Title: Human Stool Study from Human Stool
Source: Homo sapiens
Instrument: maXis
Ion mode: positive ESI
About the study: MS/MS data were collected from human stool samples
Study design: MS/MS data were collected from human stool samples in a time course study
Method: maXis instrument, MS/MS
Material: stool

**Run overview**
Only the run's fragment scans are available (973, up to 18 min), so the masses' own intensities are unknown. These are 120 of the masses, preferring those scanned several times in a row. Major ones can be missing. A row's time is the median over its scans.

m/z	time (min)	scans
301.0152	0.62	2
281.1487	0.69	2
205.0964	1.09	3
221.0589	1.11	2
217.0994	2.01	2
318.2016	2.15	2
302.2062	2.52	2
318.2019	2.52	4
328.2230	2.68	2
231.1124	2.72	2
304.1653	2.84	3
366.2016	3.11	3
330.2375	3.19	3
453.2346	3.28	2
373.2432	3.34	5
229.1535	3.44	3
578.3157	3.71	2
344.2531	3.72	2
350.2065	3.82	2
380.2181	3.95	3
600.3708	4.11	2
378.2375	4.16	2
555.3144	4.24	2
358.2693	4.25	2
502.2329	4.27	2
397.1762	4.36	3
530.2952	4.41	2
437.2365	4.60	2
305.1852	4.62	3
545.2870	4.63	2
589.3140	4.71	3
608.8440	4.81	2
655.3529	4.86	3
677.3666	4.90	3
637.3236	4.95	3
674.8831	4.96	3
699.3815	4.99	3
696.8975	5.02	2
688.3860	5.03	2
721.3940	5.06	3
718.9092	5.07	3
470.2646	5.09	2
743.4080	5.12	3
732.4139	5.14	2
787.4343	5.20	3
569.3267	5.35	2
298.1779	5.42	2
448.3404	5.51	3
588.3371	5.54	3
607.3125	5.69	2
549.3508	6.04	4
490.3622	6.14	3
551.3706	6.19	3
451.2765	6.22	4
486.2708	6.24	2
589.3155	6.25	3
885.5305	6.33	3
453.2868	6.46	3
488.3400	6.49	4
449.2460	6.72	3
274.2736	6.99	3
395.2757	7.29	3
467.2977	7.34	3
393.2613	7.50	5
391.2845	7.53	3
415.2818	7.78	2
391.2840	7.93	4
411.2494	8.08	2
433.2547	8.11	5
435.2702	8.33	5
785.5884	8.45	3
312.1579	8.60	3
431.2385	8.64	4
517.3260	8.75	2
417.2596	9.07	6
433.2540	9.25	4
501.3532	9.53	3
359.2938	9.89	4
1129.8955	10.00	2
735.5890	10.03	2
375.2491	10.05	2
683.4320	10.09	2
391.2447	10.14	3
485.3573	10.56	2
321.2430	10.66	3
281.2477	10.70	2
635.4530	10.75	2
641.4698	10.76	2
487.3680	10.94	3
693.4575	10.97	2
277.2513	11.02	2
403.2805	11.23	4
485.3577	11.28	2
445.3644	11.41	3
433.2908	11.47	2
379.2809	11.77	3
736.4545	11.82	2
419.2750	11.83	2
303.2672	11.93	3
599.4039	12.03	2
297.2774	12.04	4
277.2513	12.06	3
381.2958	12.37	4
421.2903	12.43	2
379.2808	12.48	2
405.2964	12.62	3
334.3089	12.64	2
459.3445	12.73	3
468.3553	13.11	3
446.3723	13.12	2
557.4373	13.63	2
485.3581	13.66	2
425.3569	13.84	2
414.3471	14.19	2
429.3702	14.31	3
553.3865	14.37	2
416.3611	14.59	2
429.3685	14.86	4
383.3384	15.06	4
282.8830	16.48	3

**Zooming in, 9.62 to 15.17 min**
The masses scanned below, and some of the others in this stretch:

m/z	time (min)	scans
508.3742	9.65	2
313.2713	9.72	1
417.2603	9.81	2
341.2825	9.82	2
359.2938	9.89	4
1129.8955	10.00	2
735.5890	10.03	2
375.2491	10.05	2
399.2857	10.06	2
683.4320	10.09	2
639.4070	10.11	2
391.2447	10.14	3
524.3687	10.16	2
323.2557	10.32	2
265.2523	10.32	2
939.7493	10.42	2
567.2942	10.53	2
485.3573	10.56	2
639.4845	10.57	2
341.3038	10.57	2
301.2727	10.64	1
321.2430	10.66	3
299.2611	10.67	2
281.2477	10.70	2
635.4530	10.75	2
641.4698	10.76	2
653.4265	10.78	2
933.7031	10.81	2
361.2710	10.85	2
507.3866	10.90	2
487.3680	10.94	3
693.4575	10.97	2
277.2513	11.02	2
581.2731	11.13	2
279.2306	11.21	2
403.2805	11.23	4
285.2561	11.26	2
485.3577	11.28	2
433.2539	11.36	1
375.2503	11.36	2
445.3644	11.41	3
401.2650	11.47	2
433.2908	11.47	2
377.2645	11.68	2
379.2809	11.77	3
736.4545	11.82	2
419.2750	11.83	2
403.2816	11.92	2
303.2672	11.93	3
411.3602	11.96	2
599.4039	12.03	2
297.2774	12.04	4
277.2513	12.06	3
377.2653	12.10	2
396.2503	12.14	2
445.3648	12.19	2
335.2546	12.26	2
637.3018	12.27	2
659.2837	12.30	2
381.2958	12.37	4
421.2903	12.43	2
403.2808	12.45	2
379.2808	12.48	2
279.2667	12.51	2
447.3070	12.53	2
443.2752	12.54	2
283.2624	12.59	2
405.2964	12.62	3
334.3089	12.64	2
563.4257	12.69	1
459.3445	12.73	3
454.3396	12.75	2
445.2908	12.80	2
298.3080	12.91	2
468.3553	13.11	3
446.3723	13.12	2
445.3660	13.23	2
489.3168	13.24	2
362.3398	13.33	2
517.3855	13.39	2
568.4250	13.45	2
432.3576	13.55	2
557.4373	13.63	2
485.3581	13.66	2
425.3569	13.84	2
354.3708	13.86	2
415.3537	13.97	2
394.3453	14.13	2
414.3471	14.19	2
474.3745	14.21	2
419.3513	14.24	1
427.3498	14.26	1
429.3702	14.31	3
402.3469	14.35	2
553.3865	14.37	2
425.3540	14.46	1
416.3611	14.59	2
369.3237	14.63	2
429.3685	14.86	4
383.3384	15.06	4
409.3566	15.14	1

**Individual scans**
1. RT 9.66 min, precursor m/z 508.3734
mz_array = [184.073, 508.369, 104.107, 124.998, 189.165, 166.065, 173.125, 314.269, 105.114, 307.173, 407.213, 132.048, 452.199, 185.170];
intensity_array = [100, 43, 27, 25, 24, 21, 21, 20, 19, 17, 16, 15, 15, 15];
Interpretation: Tentative composition C26H55NO6P+.

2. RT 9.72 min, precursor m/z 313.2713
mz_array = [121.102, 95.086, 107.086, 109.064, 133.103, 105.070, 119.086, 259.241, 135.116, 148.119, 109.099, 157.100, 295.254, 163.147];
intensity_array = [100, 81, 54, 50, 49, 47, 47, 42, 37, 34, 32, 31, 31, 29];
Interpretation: Losses from the precursor: 3 H2O to 259.241. Fragments with one fitting formula: 107.086 C8H11+, 105.070 C8H9+, 95.086 C7H11+. Formula candidates: C19H37O3+, score 0.46. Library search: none.

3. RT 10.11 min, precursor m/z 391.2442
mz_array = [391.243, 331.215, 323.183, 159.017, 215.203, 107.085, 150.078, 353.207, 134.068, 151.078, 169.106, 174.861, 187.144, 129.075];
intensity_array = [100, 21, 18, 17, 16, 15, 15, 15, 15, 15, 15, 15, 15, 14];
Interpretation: Tentative composition C21H36NaO5+. A better scan would help confirm this. Much of the strong signal is not assigned to this ion.

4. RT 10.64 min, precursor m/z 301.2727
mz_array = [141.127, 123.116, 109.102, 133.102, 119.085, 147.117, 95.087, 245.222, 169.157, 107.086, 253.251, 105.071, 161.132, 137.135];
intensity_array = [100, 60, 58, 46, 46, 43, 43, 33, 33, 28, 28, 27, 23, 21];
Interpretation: Formula candidates: C18H37O3+, score 0.73. The first would be C18H36O3 as [M+H]+. Under C18H37O3+: peaks explained: 253.251 C17H33O+, 161.132 C12H17+, 147.117 C11H15+, 141.127 C9H17O+, 133.102 C10H13+, 123.116 C9H15+, 119.085 C9H11+, 109.102 C8H13+, 107.086 C8H11+, 95.087 C7H11+. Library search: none.

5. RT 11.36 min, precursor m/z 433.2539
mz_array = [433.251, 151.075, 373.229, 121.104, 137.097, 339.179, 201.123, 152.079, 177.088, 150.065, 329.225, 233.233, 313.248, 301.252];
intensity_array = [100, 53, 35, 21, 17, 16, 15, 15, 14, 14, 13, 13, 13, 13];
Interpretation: Fragments with one fitting formula: 137.097 C9H13O+. No formula scored well. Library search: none.

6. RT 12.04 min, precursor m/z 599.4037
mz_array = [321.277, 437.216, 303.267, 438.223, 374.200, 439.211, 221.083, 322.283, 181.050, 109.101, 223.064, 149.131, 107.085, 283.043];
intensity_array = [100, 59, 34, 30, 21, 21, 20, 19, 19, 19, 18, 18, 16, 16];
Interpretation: Fragments with one fitting formula: 109.101 C8H13+, 107.085 C8H11+. No formula scored well. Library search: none.

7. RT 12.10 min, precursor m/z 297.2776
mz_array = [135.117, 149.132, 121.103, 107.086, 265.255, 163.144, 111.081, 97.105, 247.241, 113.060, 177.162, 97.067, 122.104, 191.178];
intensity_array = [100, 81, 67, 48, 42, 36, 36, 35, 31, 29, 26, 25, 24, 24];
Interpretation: Tentatively the lipid FA 18:1 methyl ester (C19H36O2, [M+H]+).

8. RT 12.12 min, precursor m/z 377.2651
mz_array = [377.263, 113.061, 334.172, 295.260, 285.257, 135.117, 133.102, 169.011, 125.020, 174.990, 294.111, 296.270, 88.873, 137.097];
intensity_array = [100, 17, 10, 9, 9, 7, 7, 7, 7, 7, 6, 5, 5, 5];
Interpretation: Fragments with one fitting formula: 137.097 C9H13O+, 135.117 C10H15+, 133.102 C10H13+. No formula scored well. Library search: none.

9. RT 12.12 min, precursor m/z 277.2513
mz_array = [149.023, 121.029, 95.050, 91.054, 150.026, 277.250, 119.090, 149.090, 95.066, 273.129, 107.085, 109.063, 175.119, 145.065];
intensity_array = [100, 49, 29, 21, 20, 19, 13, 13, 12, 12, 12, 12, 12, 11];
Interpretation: Tentative composition C19H33O+. A better scan would help confirm this. Much of the strong signal is not assigned to this ion.

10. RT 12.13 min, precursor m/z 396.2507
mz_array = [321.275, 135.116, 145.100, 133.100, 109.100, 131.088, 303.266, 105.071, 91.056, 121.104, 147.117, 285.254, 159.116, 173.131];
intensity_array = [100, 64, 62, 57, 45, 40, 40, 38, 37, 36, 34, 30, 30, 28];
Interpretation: Fragments with one fitting formula: 147.117 C11H15+, 105.071 C8H9+. No formula scored well. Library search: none.

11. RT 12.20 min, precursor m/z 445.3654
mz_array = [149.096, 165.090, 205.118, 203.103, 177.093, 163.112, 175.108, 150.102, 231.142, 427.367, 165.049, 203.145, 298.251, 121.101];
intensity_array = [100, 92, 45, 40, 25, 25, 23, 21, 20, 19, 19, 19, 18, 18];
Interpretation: Tentative composition C29H49O3+. Much of the strong signal is not assigned to this ion.

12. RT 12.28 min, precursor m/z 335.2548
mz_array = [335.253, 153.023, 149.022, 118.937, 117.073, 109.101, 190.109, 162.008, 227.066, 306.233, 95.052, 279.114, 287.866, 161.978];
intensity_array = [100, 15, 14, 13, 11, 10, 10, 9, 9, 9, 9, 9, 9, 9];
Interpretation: The ion is C19H36NaO3+. This ion alone may not settle the call.

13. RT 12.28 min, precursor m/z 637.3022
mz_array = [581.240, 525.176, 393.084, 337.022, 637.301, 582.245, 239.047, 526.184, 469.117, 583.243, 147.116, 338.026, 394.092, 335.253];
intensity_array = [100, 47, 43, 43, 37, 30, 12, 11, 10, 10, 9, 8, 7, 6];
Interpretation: Tentative composition C33H51O8P2+.
Ranked candidates for C33H50O8P2 [M+H]+: CC(C)(C)c1ccc(OP2(=O)OCC3(CO2)COP(=O)(Oc2ccc(C(C)(C)C)cc2C(C)(C)C)OC3)c(C(C)(C)C)c1: 0.47 | none of these: 0.53
Peaks: 637.301: C33H51O8P2+ (precursor) | 581.240: C29H43O8P2+ | 525.176: C25H35O8P2+ | 469.117: C21H27O8P2+ | 393.084: C15H23O8P2+ | 147.116: C11H15+

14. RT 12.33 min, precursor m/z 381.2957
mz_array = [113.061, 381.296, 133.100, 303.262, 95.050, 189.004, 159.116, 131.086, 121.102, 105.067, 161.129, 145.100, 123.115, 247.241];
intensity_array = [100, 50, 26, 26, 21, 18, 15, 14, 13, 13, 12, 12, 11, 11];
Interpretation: Fragments with one fitting formula: 131.086 C10H11+, 121.102 C9H13+, 113.061 C6H9O2+. No formula scored well. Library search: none.

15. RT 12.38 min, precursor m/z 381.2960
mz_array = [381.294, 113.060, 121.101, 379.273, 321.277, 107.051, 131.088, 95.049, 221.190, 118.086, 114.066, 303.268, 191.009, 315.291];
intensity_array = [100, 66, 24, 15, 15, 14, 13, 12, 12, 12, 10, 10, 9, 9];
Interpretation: Losses from the precursor: C2H4O2 to 321.277. Fragments with one fitting formula: 118.086 C5H12NO2+. No formula scored well. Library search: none.

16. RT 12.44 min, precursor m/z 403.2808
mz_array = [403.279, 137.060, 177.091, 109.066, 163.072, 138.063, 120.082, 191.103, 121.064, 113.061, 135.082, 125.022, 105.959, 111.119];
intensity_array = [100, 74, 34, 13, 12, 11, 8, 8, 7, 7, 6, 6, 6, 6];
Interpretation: Fragments with one fitting formula: 135.082 C9H11O+, 113.061 C6H9O2+, 109.066 C7H9O+. No formula scored well. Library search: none.

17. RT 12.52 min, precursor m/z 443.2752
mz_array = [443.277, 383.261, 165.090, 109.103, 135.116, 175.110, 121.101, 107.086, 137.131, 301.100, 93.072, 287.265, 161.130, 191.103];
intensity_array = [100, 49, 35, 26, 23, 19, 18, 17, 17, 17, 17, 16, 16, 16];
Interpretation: Fragments with one fitting formula: 121.101 C9H13+, 107.086 C8H11+. No formula scored well. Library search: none.

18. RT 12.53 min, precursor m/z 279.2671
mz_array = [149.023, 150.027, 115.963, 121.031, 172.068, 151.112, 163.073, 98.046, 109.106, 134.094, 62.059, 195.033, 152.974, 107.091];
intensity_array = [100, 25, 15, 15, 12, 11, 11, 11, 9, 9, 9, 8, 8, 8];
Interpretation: Fragments with one fitting formula: 62.059 C2H8NO+. No formula scored well. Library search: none.

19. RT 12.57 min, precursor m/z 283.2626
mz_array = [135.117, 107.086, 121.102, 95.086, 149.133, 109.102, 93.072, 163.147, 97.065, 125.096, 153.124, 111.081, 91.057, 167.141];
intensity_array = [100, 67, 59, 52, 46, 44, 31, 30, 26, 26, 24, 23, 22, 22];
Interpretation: The ion is C18H35O2+. A better scan would help confirm this.
Ranked candidates for C18H34O2 [M+H]+: CC(CCCC(C)(C)O)C1CCC2C(O)CCCC12C: 0.06 | 2-methylpropyl tetradec-7-enoate, CCCCCCC=CCCCCCC(=O)OCC(C)C: 0.03 | none of these: 0.91
Peaks: 149.133: C11H17+ | 135.117: C10H15+ | 125.096: C8H13O+ | 121.102: C9H13+ | 111.081: C7H11O+ | 109.102: C8H13+ | 107.086: C8H11+ | 97.065: C6H9O+ | 95.086: C7H11+

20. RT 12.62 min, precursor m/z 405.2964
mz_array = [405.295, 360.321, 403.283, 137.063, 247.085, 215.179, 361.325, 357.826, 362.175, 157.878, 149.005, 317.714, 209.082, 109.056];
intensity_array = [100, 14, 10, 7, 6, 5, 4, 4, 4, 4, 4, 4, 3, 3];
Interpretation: No formula scored well. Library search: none.

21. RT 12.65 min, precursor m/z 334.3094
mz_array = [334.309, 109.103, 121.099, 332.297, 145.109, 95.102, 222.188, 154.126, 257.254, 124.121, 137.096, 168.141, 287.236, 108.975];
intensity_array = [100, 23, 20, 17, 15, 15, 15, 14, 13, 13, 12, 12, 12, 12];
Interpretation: Tentative composition C22H40NO+. A better scan would help confirm this. Much of the strong signal is not assigned to this ion.

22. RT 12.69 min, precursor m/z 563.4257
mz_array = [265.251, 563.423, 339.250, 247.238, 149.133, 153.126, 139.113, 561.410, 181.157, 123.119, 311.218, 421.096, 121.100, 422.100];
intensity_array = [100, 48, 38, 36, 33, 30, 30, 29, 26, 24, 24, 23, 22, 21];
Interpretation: Fragments with one fitting formula: 149.133 C11H17+, 139.113 C9H15O+. No formula scored well. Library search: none.

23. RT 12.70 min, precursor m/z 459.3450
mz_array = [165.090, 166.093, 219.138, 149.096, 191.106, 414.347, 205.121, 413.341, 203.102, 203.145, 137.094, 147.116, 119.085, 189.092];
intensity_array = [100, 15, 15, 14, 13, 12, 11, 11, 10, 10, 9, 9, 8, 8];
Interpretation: Tentative composition C29H47O4+.
Peaks: 413.341: C28H45O2+ | 219.138: C14H19O2+ | 205.121: C13H17O2+ | 191.106: C12H15O2+ | 189.092: C12H13O2+ | 165.090: C10H13O2+ | 149.096: C10H13O+ | 147.116: C11H15+ | 119.085: C9H11+

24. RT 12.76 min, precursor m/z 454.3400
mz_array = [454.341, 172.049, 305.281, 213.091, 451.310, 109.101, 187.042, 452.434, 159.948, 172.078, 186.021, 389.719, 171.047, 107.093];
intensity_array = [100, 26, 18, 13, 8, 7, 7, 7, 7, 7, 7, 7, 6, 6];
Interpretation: Fragments with one fitting formula: 109.101 C8H13+. No formula scored well. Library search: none.

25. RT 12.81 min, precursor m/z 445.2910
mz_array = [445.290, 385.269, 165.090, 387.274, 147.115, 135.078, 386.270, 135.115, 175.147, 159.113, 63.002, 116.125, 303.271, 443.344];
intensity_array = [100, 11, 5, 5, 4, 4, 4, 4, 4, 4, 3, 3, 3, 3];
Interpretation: Losses from the precursor: C2H4O2 to 385.269. No formula scored well. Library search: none.

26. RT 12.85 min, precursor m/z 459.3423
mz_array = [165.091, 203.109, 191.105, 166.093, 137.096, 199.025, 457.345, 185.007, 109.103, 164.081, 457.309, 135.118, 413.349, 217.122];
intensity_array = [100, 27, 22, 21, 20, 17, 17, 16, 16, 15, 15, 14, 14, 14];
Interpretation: Tentative composition C29H47O4+. A better scan would help confirm this. Much of the strong signal is not assigned to this ion.

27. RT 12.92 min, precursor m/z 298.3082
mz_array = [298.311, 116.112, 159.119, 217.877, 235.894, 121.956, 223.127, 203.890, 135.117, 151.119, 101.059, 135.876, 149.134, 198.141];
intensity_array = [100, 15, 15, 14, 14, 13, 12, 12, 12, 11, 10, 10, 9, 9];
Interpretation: Tentative composition C19H40NO+. Much of the strong signal is not assigned to this ion.

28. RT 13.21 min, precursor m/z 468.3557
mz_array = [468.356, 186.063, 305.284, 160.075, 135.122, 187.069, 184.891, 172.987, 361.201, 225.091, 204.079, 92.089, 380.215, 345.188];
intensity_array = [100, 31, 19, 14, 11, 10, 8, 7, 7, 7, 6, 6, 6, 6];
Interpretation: No formula scored well. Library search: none.

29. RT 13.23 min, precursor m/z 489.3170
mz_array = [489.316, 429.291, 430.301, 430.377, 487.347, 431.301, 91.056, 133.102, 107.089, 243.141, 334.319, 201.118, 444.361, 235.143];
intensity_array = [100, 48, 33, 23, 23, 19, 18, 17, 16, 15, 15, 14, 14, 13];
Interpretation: Fragments with one fitting formula: 133.102 C10H13+. No formula scored well. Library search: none.

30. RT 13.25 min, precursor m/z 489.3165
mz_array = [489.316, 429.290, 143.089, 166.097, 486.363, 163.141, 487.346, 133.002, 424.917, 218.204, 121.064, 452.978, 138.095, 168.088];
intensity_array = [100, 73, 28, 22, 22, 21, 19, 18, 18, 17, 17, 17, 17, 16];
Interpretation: No formula scored well. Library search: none.

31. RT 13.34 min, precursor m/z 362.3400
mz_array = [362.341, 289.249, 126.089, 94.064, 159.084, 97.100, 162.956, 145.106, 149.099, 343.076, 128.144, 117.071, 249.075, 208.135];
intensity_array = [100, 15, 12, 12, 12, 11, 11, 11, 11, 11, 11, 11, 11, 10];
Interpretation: Tentative composition C24H44NO+. A better scan would help confirm this.

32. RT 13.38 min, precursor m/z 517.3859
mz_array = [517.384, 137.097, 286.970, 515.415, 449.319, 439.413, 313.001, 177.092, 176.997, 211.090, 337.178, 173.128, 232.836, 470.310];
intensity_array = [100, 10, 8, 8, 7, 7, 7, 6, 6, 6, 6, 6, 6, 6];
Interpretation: Tentative composition C32H53O5+.

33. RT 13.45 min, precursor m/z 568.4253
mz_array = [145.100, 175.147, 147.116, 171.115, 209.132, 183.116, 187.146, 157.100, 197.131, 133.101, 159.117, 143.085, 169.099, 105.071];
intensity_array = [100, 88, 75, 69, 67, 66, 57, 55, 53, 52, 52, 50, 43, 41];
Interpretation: Fragments with one fitting formula: 159.117 C12H15+, 143.085 C11H11+, 133.101 C10H13+, 105.071 C8H9+. No formula scored well. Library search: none.

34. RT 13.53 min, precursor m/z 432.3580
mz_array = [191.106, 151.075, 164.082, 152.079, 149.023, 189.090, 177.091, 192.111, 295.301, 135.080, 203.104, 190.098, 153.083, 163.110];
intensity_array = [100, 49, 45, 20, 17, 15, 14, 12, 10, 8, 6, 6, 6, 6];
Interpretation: Formula candidates: C26H46N3O2+, score 0.13. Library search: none.

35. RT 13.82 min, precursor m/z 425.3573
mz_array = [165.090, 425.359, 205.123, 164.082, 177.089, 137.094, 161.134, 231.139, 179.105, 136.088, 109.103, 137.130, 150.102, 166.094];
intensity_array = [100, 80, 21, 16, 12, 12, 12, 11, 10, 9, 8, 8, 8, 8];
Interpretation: Fragments with one fitting formula: 161.134 C12H17+. No formula scored well. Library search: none.

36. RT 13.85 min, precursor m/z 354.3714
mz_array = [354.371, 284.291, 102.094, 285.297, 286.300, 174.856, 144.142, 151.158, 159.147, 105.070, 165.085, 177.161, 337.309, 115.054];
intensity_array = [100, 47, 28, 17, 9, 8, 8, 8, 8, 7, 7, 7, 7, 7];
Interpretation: Likely formula C23H47NO ([M+H]+, ion C23H48NO+).

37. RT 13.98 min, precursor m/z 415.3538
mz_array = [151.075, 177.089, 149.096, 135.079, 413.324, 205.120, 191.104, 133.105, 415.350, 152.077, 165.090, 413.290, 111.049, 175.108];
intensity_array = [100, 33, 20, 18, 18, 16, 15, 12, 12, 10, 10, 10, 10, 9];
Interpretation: Tentative composition C28H47O2+. A better scan would help confirm this.
Peaks: 165.090: C10H13O2+ | 151.075: C9H11O2+ | 149.096: C10H13O+ | 135.079: C9H11O+

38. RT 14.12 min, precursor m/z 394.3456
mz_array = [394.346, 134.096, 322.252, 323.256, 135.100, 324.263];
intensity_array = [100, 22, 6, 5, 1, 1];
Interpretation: Likely DODPA, CC(C)(C)CC(C)(C)c1ccc(Nc2ccc(C(C)(C)CC(C)(C)C)cc2)cc1 (C28H43N, [M+H]+).
Ranked candidates for C28H43N [M+H]+: DODPA, CC(C)(C)CC(C)(C)c1ccc(Nc2ccc(C(C)(C)CC(C)(C)C)cc2)cc1: 0.71 | CCCCCC(C)(C)c1ccc(Nc2ccc(C(C)(C)CCCCC)cc2)cc1: 0.12 | CCC(C)(C)C(C)(C)c1ccc(Nc2ccc(C(C)(C)C(C)(C)CC)cc2)cc1: 0.04 | none of these: 0.13
Peaks: 394.346: C28H44N+ (precursor) | 322.252: C23H32N+ (*C(C)(C)c1ccc(Nc2ccc(C(C)(C)CC(C)(C)C)cc2)cc1) | 134.096: C9H12N+

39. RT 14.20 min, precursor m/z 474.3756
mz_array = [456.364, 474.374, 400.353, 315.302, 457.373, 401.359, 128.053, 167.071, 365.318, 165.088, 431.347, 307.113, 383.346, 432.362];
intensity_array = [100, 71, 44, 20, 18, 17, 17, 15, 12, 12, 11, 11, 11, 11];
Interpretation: Losses from the precursor: H2O to 456.364. No formula scored well. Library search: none.

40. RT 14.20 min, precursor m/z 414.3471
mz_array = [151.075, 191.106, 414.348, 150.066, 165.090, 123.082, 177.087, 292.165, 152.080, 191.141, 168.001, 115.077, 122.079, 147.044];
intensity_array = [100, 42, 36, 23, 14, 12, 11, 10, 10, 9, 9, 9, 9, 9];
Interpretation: Fragments with one fitting formula: 123.082 C8H11O+. Formula candidates: C26H44N3O+, score 0.17. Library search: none.

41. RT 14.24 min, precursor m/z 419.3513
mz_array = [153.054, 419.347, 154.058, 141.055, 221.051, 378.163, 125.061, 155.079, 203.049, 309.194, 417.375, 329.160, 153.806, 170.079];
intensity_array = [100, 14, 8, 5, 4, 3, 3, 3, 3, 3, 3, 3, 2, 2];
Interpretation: Likely formula C27H46O3 ([M+H]+, ion C27H47O3+). A better scan would help confirm this.
Peaks: 153.054: C8H9O3+ | 141.055: C7H9O3+

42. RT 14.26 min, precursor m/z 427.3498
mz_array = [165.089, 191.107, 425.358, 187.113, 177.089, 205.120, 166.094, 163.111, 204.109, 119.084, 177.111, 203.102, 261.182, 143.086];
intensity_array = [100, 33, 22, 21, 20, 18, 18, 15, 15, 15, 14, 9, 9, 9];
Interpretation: Fragments with one fitting formula: 143.086 C11H11+. No formula scored well. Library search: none.

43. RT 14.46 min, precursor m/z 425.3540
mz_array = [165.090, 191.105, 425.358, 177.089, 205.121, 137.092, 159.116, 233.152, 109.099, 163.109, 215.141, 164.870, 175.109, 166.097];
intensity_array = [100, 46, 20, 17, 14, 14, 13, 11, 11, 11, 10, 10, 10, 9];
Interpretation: No formula scored well. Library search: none.

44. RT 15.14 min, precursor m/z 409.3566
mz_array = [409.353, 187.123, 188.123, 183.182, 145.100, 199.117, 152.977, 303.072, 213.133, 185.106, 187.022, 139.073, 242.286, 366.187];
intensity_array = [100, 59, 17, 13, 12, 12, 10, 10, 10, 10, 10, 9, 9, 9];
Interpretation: Formula candidates: C28H45N2+, score 0.16. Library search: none.

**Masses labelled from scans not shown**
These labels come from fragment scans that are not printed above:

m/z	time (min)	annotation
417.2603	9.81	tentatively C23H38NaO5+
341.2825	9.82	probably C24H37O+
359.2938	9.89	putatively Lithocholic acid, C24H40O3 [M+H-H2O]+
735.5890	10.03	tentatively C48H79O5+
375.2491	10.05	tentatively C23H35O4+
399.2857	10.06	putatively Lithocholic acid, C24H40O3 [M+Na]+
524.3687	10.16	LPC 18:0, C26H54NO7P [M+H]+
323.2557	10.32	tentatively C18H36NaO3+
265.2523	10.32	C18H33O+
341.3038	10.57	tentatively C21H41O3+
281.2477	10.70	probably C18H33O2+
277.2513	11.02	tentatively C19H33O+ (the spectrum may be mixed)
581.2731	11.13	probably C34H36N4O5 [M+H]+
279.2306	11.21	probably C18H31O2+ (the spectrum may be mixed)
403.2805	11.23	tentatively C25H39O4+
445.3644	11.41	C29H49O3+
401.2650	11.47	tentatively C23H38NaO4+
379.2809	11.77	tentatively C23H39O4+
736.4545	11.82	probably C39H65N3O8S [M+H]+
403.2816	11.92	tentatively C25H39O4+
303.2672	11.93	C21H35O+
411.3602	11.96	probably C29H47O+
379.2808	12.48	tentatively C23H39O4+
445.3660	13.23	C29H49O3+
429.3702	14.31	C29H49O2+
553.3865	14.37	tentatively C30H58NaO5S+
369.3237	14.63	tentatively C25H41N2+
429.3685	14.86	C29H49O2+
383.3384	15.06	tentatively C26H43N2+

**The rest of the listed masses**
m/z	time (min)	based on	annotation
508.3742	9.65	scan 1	tentatively C26H55NO6P+
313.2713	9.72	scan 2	unknown
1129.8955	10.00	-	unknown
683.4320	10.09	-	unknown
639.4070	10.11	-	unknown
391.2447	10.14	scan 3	tentatively C21H36NaO5+ (the spectrum may be mixed)
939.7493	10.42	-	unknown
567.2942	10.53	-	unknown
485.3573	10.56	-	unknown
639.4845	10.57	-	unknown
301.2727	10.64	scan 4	unknown
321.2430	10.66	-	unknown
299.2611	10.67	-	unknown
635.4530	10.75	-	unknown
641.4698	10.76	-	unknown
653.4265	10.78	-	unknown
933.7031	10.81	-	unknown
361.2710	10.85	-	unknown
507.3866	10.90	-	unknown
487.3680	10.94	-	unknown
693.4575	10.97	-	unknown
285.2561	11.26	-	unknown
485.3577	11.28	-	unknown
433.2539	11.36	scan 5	unknown
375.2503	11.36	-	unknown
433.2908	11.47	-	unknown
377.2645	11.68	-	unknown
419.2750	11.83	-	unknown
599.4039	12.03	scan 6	unknown
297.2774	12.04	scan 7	tentatively FA 18:1 methyl ester, C19H36O2 [M+H]+
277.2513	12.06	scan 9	tentatively C19H33O+ (the spectrum may be mixed)
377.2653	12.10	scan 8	unknown
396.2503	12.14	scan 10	unknown
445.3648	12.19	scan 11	tentatively C29H49O3+ (the spectrum may be mixed)
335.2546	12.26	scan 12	probably C19H36NaO3+
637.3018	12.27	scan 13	tentatively C33H51O8P2+
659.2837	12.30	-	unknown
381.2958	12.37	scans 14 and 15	unknown
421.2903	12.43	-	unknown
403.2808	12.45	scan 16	unknown
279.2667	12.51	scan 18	unknown
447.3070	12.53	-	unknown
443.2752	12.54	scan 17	unknown
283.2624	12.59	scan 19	probably C18H35O2+
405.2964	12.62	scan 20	unknown
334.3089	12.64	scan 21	tentatively C22H40NO+ (the spectrum may be mixed)
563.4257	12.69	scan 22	unknown
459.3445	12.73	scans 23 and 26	tentatively C29H47O4+
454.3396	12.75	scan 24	unknown
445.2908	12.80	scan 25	unknown
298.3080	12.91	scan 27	tentatively C19H40NO+ (the spectrum may be mixed)
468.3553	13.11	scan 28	unknown
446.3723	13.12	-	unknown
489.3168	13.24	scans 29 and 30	unknown
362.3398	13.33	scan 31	tentatively C24H44NO+
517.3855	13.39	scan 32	tentatively C32H53O5+
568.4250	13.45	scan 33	unknown
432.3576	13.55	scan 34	unknown
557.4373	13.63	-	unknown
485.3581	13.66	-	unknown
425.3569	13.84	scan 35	unknown
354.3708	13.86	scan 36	probably C23H47NO [M+H]+
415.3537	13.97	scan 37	tentatively C28H47O2+
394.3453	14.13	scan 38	likely DODPA, C28H43N [M+H]+, usually a lab contaminant
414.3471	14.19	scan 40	unknown
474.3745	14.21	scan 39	unknown
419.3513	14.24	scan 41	probably C27H46O3 [M+H]+
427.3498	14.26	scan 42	unknown
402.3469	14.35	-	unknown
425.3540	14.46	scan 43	unknown
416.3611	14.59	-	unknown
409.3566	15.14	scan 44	unknown